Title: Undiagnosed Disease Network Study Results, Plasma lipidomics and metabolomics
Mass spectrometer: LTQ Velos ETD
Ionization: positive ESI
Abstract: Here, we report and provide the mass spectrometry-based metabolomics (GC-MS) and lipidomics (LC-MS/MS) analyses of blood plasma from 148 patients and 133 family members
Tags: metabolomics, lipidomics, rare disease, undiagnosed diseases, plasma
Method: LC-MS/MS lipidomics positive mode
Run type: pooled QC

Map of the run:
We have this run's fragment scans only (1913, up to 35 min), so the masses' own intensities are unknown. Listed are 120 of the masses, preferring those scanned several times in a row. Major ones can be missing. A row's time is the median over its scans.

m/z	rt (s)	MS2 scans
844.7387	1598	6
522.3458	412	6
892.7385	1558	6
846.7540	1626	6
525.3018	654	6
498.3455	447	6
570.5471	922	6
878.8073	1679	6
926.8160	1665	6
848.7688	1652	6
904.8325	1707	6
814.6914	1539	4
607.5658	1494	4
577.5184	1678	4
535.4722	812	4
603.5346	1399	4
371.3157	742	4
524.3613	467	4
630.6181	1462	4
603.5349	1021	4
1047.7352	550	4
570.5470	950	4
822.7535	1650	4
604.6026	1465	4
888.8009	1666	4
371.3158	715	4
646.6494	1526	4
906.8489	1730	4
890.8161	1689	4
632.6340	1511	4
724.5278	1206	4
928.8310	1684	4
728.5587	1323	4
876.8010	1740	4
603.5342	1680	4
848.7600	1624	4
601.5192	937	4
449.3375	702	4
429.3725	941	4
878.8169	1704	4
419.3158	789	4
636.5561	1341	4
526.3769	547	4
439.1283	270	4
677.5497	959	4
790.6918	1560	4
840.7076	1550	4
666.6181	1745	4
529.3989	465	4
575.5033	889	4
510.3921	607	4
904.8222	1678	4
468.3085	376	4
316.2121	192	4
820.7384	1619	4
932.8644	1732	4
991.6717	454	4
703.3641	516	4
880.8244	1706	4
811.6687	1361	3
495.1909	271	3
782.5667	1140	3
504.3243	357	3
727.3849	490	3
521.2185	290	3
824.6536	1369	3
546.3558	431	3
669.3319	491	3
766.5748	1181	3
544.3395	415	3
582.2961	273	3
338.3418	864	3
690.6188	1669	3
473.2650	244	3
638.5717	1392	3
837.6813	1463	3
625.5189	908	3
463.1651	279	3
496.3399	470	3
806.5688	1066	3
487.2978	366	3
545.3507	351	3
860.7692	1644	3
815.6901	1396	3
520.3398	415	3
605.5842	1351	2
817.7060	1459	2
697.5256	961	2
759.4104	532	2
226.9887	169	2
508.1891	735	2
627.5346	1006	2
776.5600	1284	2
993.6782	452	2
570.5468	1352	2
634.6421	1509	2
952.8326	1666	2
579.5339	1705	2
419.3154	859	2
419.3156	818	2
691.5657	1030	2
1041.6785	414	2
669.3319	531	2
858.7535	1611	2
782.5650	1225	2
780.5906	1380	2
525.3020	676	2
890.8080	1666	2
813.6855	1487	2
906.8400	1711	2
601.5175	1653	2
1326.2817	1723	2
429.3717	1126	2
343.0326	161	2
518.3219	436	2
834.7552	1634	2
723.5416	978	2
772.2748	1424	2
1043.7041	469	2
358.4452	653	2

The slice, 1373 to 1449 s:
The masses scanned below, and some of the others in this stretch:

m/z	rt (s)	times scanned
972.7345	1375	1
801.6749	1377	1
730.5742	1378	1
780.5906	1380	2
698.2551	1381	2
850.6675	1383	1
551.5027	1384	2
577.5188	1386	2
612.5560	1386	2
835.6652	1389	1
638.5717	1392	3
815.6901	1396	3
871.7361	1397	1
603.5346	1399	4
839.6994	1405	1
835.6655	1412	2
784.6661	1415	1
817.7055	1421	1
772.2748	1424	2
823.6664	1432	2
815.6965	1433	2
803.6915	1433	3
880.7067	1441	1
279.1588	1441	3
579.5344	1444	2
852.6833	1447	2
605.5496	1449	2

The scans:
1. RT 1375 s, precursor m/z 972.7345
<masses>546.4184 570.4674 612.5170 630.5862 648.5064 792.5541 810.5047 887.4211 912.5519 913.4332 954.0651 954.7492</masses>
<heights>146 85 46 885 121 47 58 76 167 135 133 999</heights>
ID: Ion formula probably C54H102NO13+. A better scan would help confirm this.

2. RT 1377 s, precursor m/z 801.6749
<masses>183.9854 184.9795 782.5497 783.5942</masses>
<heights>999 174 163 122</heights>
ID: Ion formula probably C46H92N2O6P+. What was isolated is the M+2 isotope of that ion.

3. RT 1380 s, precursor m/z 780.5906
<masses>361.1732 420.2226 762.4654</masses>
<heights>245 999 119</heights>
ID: Likely the lipid PE 40:3 (C45H84NO8P, [M+H-H2O]+). A better scan would help confirm this. Confidence 0.73.

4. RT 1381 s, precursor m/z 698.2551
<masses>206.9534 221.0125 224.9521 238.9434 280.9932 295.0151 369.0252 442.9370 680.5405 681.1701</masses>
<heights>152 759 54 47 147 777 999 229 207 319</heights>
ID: Reads as siloxane background ion. A better scan would help confirm this. Confidence 0.93.

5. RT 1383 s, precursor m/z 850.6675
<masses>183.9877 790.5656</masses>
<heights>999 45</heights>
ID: Ion formula probably C50H93NO7P+. A better scan would help confirm this.

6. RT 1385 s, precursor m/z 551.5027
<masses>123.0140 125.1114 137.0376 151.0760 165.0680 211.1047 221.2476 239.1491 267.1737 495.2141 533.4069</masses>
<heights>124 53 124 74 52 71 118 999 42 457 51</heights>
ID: Composition C35H67O4+; not identified further. A better scan would help confirm this. Some main peaks are unassigned, so the spectrum may be mixed.

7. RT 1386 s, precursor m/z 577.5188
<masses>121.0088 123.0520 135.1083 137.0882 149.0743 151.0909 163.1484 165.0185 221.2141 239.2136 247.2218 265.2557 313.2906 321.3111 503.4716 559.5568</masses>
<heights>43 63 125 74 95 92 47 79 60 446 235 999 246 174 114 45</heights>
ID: Ion formula probably C37H69O4+. Some main peaks are unassigned, so the spectrum may be mixed.

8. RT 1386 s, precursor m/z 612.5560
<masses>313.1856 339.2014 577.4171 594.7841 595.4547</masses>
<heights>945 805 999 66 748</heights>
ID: Composition C37H74NO5+; not identified further. A better scan would help confirm this. Some main peaks are unassigned, so the spectrum may be mixed.

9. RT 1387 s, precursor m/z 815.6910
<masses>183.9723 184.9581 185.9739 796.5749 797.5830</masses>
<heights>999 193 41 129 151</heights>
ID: Ion formula probably C47H94N2O6P+. What was isolated is the M+2 isotope of that ion.

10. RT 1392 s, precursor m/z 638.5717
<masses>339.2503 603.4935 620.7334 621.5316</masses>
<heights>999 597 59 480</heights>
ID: Ion formula probably C39H76NO5+. A better scan would help confirm this.

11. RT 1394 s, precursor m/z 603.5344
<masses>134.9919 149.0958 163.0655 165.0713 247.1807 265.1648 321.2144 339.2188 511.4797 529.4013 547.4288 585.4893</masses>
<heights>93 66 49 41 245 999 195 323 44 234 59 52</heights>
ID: Composition C39H71O4+; not identified further. A better scan would help confirm this. Some main peaks are unassigned, so the spectrum may be mixed.

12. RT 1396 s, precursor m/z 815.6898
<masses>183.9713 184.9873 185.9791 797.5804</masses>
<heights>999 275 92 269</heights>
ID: Ion formula probably C47H94N2O6P+. What was isolated is the M+2 isotope of that ion.

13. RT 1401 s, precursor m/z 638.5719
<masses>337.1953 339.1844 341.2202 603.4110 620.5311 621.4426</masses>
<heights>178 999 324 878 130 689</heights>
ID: Composition C39H76NO5+; not identified further. A better scan would help confirm this. Some main peaks are unassigned, so the spectrum may be mixed.

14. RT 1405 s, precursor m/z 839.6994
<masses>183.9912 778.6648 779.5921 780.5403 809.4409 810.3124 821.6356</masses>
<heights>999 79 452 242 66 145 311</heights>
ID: Ion formula probably C49H96N2O6P+. A better scan would help confirm this.

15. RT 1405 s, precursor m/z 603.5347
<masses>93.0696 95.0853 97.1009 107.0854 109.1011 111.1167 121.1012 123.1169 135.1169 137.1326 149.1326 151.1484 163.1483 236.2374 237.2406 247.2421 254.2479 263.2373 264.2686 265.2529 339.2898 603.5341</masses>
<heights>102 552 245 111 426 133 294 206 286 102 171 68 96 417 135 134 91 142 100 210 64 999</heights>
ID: C39H71O4+; most likely C39H72O5 as [M+H-H2O]+. No structure assigned. Confidence 0.87.
Assigned peaks:
- 93.0696 C7H9+
- 95.0853 C7H11+
- 97.1009 C7H13+
- 107.0854 C8H11+
- 109.1011 C8H13+
- 111.1167 C8H15+
- 121.1012 C9H13+
- 123.1169 C9H15+
- 135.1169 C10H15+
- 137.1326 C10H17+
- 149.1326 C11H17+
- 151.1484 C11H19+
- 163.1483 C12H19+
- 247.2421 C18H31+
- 263.2373 C18H31O+
- 265.2529 C18H33O+
- 339.2898 C21H39O3+
- 603.5341 C39H71O4+ precursor

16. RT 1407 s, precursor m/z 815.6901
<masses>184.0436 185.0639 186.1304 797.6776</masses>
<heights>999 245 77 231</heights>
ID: Tentatively the lipid SM 42:2;O2 (C47H93N2O6P, [M+H]+). What was isolated is the M+2 isotope of that ion. Confidence 0.55.

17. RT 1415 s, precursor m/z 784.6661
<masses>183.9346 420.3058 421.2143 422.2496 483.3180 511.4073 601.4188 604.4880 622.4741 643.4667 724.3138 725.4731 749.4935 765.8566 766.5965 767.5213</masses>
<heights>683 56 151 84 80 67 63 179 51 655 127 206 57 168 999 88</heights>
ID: Ion formula probably C46H90NO8+. A better scan would help confirm this. Some main peaks are unassigned, so the spectrum may be mixed.

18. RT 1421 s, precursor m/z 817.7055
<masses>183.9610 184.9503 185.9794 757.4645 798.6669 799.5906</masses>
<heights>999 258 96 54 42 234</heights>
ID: Ion formula probably C47H96N2O6P+. What was isolated is the M+2 isotope of that ion.

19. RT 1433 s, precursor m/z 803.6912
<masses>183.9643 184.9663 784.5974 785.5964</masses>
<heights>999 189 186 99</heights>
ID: Ion formula probably C46H94N2O6P+. What was isolated is the M+2 isotope of that ion.

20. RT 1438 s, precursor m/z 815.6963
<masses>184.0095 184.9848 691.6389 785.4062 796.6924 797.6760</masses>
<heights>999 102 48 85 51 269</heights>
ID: Ion formula probably C47H96N2O6P+. A better scan would help confirm this. Some main peaks are unassigned, so the spectrum may be mixed.

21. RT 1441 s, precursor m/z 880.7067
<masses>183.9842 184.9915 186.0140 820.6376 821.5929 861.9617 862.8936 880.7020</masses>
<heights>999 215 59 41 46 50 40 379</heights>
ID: Ion formula probably C52H97NO7P+. What was isolated is the M+2 isotope of that ion.

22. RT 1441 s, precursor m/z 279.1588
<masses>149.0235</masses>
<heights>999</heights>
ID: [M+H]+ of C16H22O4; a weak lead is Dibutyl phthalate, CCCCOC(=O)c1ccccc1C(=O)OCCCC or something close to it. Confidence 0.52. Class: Benzene and substituted derivatives.
Assigned peaks:
- 149.0235 C8H5O3+

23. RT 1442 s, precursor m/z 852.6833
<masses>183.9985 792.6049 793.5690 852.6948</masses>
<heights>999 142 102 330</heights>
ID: Ion formula probably C50H95NO7P+. A better scan would help confirm this.

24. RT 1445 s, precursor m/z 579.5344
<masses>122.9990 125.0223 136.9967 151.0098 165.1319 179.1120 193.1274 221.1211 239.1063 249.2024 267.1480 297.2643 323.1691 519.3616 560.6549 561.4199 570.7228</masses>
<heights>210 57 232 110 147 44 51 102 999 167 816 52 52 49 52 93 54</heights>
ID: Composition C37H71O4+; not identified further. A better scan would help confirm this.

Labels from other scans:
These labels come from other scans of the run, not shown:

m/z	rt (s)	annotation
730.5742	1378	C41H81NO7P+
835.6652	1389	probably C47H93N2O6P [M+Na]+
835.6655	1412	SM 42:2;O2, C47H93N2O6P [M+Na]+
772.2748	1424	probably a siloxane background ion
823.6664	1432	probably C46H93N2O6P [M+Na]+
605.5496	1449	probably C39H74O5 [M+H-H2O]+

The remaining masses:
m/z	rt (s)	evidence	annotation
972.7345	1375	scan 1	tentatively C54H102NO13+
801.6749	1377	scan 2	perhaps an isotope peak of C46H92N2O6P+
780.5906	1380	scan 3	likely PE 40:3, C45H84NO8P [M+H-H2O]+
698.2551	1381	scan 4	probably a siloxane background ion
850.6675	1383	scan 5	tentatively C50H93NO7P+
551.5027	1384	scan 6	probably C35H67O4+ (the spectrum may be mixed)
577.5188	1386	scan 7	tentatively C37H69O4+ (the spectrum may be mixed)
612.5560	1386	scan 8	probably C37H74NO5+ (the spectrum may be mixed)
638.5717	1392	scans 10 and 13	tentatively C39H76NO5+
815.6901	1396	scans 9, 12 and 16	perhaps an isotope peak of C47H94N2O6P+
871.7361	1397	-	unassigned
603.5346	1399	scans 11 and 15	probably C39H72O5 [M+H-H2O]+
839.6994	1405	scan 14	tentatively C49H96N2O6P+
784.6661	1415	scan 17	tentatively C46H90NO8+ (the spectrum may be mixed)
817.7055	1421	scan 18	perhaps an isotope peak of C47H96N2O6P+
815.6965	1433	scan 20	tentatively C47H96N2O6P+ (the spectrum may be mixed)
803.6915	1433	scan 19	perhaps an isotope peak of C46H94N2O6P+
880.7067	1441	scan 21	perhaps an isotope peak of C52H97NO7P+
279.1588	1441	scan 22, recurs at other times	tentatively Dibutyl phthalate or an isomer, C16H22O4 [M+H]+, usually a lab contaminant (perhaps background, or a peak's tail)
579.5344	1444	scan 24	probably C37H71O4+
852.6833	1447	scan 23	tentatively C50H95NO7P+